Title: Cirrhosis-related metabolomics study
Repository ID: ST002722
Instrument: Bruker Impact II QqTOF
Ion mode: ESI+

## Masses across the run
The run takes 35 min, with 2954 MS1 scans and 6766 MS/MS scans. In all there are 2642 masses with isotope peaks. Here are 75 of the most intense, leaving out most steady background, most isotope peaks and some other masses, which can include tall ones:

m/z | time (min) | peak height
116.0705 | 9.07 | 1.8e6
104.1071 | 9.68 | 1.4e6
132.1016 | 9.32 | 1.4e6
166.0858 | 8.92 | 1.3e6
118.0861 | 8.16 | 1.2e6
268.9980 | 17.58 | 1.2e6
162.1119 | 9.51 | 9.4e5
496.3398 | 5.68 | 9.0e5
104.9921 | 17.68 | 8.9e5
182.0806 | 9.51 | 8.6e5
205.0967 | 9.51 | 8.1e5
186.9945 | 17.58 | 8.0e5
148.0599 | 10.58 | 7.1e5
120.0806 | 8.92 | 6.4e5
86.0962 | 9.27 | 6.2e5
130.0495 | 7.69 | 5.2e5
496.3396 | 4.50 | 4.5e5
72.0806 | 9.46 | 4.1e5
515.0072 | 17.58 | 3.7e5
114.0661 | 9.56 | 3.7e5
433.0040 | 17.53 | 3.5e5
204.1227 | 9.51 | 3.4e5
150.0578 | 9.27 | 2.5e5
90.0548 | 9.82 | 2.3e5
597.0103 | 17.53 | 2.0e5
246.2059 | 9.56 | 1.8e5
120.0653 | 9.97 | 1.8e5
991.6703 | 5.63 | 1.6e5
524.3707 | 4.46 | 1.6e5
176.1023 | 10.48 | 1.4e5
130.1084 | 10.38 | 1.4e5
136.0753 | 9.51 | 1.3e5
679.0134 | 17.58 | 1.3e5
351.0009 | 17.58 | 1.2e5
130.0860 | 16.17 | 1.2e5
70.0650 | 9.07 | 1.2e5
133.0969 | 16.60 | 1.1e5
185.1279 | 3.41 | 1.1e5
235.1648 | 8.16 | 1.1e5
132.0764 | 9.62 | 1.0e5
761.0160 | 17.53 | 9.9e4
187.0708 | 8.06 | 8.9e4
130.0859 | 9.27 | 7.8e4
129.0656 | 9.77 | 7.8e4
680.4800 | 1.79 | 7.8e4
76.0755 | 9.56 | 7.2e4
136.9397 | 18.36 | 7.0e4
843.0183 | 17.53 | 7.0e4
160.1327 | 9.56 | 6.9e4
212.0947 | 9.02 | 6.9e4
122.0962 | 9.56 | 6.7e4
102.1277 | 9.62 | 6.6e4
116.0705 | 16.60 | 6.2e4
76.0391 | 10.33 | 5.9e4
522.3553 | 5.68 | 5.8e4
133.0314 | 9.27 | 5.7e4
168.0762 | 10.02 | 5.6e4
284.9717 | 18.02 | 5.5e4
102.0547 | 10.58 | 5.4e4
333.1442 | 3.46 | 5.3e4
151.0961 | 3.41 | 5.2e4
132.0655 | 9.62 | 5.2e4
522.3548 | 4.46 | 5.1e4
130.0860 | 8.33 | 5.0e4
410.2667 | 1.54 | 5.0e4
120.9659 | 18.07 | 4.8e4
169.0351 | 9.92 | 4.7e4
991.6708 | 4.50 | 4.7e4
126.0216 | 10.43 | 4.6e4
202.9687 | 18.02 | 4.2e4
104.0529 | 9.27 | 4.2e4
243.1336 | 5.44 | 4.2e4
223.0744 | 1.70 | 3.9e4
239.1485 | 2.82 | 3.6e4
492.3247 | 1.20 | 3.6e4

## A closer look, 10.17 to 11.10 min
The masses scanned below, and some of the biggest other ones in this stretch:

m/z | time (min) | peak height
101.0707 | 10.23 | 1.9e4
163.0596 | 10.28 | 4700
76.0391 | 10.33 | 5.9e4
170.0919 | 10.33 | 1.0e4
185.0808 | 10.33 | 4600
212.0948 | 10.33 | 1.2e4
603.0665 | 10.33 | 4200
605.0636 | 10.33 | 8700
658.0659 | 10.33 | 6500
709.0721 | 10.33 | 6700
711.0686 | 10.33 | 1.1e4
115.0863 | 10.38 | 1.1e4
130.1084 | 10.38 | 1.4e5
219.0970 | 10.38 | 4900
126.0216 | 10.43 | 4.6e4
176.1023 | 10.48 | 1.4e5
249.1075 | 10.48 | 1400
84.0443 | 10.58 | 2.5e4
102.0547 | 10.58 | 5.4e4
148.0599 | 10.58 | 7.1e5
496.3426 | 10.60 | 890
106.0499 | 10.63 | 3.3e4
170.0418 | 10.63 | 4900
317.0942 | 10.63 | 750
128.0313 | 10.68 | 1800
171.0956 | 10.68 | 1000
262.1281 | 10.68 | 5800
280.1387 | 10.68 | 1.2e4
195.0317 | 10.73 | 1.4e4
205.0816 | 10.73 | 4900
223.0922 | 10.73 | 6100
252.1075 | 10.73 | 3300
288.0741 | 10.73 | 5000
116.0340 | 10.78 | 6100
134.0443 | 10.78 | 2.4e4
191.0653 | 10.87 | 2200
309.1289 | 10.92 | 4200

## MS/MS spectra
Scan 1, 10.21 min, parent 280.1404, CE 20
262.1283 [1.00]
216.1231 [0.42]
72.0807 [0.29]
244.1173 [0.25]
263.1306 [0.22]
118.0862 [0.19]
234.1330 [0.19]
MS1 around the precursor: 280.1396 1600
Likely formula C11H21NO7 ([M+H]+, ion C11H22NO7+). This scan alone may not settle the call. (p = 0.90).
Fragment ions: 72.0807 C4H10N+ | 118.0862 C5H12NO2+ | 216.1231 C10H18NO4+ (CH2O2 + H2O lost) | 234.1330 C10H20NO5+ (CH2O2 lost) | 244.1173 C11H18NO5+ (2 H2O lost) | 262.1283 C11H20NO6+ (H2O lost)
Structure candidates for C11H21NO7 [M+H]+, most likely first: N-(1-Deoxy-1-fructosyl)valine, CC(C)C(NCC1(O)OC(CO)C(O)C1O)C(=O)O: 0.14 | CC(C)C(NCC(=O)C(O)C(O)C(O)CO)C(=O)O: 0.07 | N-(1-deoxy-fructopyranos-1-yl)-valine betaine, CC(C)C(NCC1(O)OCC(O)C(O)C1O)C(=O)O: 0.06 | other: 0.73

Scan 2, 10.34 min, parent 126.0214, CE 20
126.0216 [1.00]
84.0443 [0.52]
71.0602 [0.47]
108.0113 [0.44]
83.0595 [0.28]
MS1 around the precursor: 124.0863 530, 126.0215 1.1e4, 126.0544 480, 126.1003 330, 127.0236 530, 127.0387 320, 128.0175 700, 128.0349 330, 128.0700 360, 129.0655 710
Composition C2H8NO3S+; not identified further. This scan alone may not settle the call.

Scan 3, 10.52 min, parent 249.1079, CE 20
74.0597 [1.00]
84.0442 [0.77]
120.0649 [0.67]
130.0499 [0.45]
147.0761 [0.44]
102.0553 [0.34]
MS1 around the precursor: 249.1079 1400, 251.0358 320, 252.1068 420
[M+H]+ of C9H16N2O6, probably gamma-glutamylthreonine, CC(O)C(NC(=O)CCC(N)C(=O)O)C(=O)O. (p = 0.75). Likely class: Carboxylic acids and derivatives.
Fragment ions: 74.0597 C3H8NO+ | 84.0442 C4H6NO+ | 102.0553 C4H8NO2+ from *CCC(N)C(=O)O | 120.0649 C4H10NO3+ from *NC(C(=O)O)C(C)O | 130.0499 C5H8NO3+ from *C(=O)CCC(N)C(=O)O | 147.0761 C5H11N2O3+ from *NC(=O)CCC(N)C(=O)O
Structure candidates for C9H16N2O6 [M+H]+, most likely first: gamma-glutamylthreonine, CC(O)C(NC(=O)CCC(N)C(=O)O)C(=O)O: 0.75 | other: 0.25

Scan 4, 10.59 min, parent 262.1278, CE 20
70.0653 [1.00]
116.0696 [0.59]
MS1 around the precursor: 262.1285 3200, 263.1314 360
This mass peaks at the same time as that of scan 1, whose fragments include this mass, so it may be a piece broken off in the ion source. From this scan alone: Likely formula C11H21NO7 ([M+H-H2O]+, ion C11H20NO6+). (p = 0.87). Likely class: Carboxylic acids and derivatives. Another ion of the same compound would help confirm this.
Fragment ions: 70.0653 C4H8N+ | 116.0696 C5H10NO2+

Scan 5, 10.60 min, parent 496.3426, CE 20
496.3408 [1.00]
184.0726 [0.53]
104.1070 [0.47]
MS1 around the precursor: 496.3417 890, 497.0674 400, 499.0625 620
Composition C24H51NO7P+; not identified further. (p = 1.00).
Fragment ions: 104.1070 C5H14NO+ | 184.0726 C5H15NO4P+ | 496.3408 C24H51NO7P+ precursor

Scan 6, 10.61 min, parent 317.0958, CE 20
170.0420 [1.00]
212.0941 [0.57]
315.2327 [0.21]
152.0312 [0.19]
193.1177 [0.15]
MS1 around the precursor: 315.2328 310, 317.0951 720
[2M+Na]+ of C5H9NO4, probably glutamic acid, NC(CCC(=O)O)C(=O)O. Another ion of the same compound would help confirm this. (p = 0.87).
Fragment ions: 152.0312 C5H7NNaO3+ | 170.0420 C5H9NNaO4+ | 193.1177 C7H17N2O4+

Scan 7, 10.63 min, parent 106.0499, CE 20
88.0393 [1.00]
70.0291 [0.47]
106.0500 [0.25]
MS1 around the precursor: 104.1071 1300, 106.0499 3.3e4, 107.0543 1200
[M+H]+ of C3H7NO3, probably SERINE, NC(CO)C(=O)O. (p = 0.75).
Fragment ions: 70.0291 C3H4NO+ (2 H2O lost) | 88.0393 C3H6NO2+ (H2O lost) | 106.0500 C3H8NO3+ precursor
Structure candidates for C3H7NO3 [M+H]+, most likely first: SERINE, NC(CO)C(=O)O: 0.75 | other: 0.25

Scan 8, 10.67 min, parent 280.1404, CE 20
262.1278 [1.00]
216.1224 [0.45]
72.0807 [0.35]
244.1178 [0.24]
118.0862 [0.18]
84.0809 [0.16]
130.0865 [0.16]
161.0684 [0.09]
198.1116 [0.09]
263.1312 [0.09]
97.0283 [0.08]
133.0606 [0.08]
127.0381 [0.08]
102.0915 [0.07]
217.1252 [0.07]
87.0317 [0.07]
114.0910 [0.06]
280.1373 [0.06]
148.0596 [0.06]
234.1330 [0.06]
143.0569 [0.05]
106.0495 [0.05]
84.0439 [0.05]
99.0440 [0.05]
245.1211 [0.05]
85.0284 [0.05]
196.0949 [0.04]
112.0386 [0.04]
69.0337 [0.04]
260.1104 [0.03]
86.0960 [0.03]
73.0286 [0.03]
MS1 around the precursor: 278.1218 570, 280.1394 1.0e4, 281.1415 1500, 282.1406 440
[M+H]+ of C12H17N5O3; a weak lead is N6-Ethyl-deoxyadenosine, CCNc1ncnc2c1ncn2C1CC(O)C(CO)O1 or something close to it. This spectrum alone may not be enough to confirm it. (p = 0.55).
Fragment ions: 72.0807 C4H10N+ | 84.0439 C4H6NO+ | 84.0809 C5H10N+ | 85.0284 C4H5O2+ | 97.0283 C5H5O2+ | 99.0440 C5H7O2+ | 102.0915 C5H12NO+ | 106.0495 C3H8NO3+ | 114.0910 C6H12NO+ | 118.0862 C5H12NO2+ | 127.0381 C6H7O3+ | 130.0865 C6H12NO2+ | 133.0606 C4H9N2O3+ | 143.0569 C4H7N4O2+ | 161.0684 C4H9N4O3+ | 198.1116 C10H16NO3+ (C2H2N4 lost) | 216.1224 C11H14N5+ (CH2O2 + H2O lost) | 234.1330 C11H16N5O+ (CH2O2 lost) | 244.1178 C12H14N5O+ (2 H2O lost) | 262.1278 C12H16N5O2+ (H2O lost) | 280.1373 C12H18N5O3+ precursor
Structure candidates for C12H17N5O3 [M+H]+, most likely first: N6-Ethyl-deoxyadenosine, CCNc1ncnc2c1ncn2C1CC(O)C(CO)O1: 0.42 | CN(C)c1ncnc2c1ncn2C1CC(O)C(CO)O1: 0.05 | other: 0.53

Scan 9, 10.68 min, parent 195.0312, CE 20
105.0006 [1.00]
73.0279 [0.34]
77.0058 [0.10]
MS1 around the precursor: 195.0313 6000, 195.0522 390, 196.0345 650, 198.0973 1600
Likely formula C6H10O5S ([M+H]+, ion C6H11O5S+). (p = 0.97).
Fragment ions: 73.0279 C3H5O2+ | 77.0058 C2H5OS+ | 105.0006 C3H5O2S+ (C3H6O3 lost)
Structure candidates for C6H10O5S [M+H]+, most likely first: 3-(2-carboxyethylsulfinyl)propanoic acid, O=C(O)CCS(=O)CCC(=O)O: 0.41 | other: 0.59

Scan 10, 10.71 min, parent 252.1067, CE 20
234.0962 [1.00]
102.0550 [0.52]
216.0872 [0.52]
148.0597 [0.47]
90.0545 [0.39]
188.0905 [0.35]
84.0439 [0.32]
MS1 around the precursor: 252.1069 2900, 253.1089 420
Ion formula probably C9H18NO7+. This scan alone may not settle the call. (p = 0.84).
Fragment ions: 84.0439 C4H6NO+ | 90.0545 C3H8NO2+ | 102.0550 C4H8NO2+ | 148.0597 C5H10NO4+ | 188.0905 C8H14NO4+ (CH2O2 + H2O lost) | 216.0872 C9H14NO5+ (2 H2O lost) | 234.0962 C9H16NO6+ (H2O lost)
Structure candidates for C9H17NO7 [M+H]+, most likely first: N-(1-deoxy-fructopyranos-1-yl)-alanine betaine, CC(NCC1(O)OCC(O)C(O)C1O)C(=O)O: 0.24 | N-(1-Deoxy-1-fructosyl)alanine, CC(NCC1(O)OC(CO)C(O)C1O)C(=O)O: 0.13 | other: 0.63

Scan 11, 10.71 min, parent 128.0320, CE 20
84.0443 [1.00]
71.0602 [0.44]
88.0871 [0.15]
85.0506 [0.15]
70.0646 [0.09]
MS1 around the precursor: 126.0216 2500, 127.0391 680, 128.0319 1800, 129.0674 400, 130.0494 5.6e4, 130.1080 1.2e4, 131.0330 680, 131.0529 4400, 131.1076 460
Comes out with scan 7, and together they fit one molecule, C3H7NO3, as [M+H]+ there and [M+Na]+ here. So this ion is probably C3H7NNaO3+.

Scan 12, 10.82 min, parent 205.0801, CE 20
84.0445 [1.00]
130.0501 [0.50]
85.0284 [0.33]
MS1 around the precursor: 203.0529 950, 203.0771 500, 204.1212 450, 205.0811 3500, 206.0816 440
Likely formula C7H12N2O5 ([M+H]+, ion C7H13N2O5+). (p = 1.00).
Fragment ions: 84.0445 C4H6NO+ | 85.0284 C4H5O2+ | 130.0501 C5H8NO3+ (C2H5NO2 lost)

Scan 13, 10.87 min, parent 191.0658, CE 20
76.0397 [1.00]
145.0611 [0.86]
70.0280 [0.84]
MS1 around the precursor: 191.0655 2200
Likely formula C6H10N2O5 ([M+H]+, ion C6H11N2O5+). (p = 0.86).
Fragment ions: 70.0280 C3H4NO+ | 76.0397 C2H6NO2+ | 145.0611 C5H9N2O3+ (CH2O2 lost)
Structure candidates for C6H10N2O5 [M+H]+, most likely first: H-ASP(GLY-OH)-OH, NC(CC(=O)NCC(=O)O)C(=O)O: 0.43 | NC(CC(=O)O)C(=O)NCC(=O)O: 0.08 | Glycyl-dl-aspartic acid, NCC(=O)NC(CC(=O)O)C(=O)O: 0.06 | other: 0.43

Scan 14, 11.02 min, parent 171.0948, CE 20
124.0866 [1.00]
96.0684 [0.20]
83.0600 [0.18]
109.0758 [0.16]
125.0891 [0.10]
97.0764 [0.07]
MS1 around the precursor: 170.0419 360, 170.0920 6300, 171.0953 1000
Likely formula C7H11N3O2 ([M+H]+, ion C7H12N3O2+). (p = 0.93) Likely class: Carboxylic acids and derivatives. What was isolated is the M+1 isotope of that ion.

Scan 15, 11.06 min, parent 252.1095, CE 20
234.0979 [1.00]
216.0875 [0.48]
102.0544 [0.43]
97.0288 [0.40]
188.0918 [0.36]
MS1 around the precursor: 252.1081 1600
Likely formula C9H17NO7 ([M+H]+, ion C9H18NO7+). This scan alone may not settle the call. (p = 0.87).
Fragment ions: 97.0288 C5H5O2+ | 102.0544 C4H8NO2+ | 188.0918 C8H14NO4+ (CH2O2 + H2O lost) | 216.0875 C9H14NO5+ (2 H2O lost) | 234.0979 C9H16NO6+ (H2O lost)
Structure candidates for C9H17NO7 [M+H]+, most likely first: N-(1-Deoxy-1-fructosyl)alanine, CC(NCC1(O)OC(CO)C(O)C1O)C(=O)O: 0.17 | N-(1-deoxy-fructopyranos-1-yl)-alanine betaine, CC(NCC1(O)OCC(O)C(O)C1O)C(=O)O: 0.13 | CC(NC(C=O)C(O)C(O)C(O)CO)C(=O)O: 0.11 | CC(NCC(=O)C(O)C(O)C(O)CO)C(=O)O: 0.03 | other: 0.56

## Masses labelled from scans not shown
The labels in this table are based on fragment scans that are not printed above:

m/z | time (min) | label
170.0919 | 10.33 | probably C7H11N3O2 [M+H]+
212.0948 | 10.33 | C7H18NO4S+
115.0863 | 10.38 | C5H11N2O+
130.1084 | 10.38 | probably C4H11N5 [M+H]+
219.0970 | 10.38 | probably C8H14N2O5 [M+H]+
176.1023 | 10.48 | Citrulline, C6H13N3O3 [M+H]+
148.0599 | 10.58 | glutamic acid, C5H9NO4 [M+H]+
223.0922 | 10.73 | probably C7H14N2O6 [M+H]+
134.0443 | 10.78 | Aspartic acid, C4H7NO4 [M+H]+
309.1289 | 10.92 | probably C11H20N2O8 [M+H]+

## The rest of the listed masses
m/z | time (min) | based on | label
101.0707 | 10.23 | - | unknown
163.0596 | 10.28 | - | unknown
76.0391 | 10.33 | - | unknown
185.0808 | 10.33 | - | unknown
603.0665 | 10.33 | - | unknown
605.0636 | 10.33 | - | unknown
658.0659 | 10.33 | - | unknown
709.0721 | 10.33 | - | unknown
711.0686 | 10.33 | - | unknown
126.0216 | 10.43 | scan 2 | probably C2H8NO3S+
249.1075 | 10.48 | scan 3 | likely gamma-glutamylthreonine, C9H16N2O6 [M+H]+
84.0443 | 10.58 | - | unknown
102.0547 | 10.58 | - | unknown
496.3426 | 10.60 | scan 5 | C24H51NO7P+
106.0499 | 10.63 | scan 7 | likely SERINE, C3H7NO3 [M+H]+
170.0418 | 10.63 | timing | probably [M+Na]+ of the molecule that gives 148.0599 (glutamic acid)
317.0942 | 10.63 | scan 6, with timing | probably [2M+Na]+ of the molecule that gives 148.0599 (glutamic acid)
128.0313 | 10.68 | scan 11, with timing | probably [M+Na]+ of the molecule that gives 106.0499 (likely SERINE)
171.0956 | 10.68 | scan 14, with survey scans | probably an isotope peak of 170.0919
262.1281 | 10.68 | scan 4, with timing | C11H20NO6+, probably an in-source fragment of the molecule that gives 280.1387 (tentatively N6-Ethyl-deoxyadenosine or an isomer)
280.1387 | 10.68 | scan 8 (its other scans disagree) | tentatively N6-Ethyl-deoxyadenosine or an isomer, C12H17N5O3 [M+H]+
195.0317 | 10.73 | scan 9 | probably C6H10O5S [M+H]+
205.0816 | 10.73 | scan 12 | probably C7H12N2O5 [M+H]+
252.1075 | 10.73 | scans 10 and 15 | probably C9H17NO7 [M+H]+
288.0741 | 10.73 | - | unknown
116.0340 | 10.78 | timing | probably [M+H-H2O]+ of the molecule that gives 134.0443 (Aspartic acid)
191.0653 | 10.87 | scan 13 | probably C6H10N2O5 [M+H]+

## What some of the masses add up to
- At 10.58 min, 3 masses probably come from one molecule, glutamic acid (C5H9NO4): 148.0599 [M+H]+, 170.0418 [M+Na]+ and 317.0942 [2M+Na]+.
- At 10.63 min, 2 masses probably come from one molecule, likely SERINE (C3H7NO3): 106.0499 [M+H]+ and 128.0313 [M+Na]+.
- At 10.68 min, 2 masses probably come from one molecule, tentatively N6-Ethyl-deoxyadenosine or an isomer (C12H17N5O3): 280.1387 [M+H]+ and 262.1281 fragment.
- At 10.78 min, 2 masses probably come from one molecule, Aspartic acid (C4H7NO4): 134.0443 [M+H]+ and 116.0340 [M+H-H2O]+.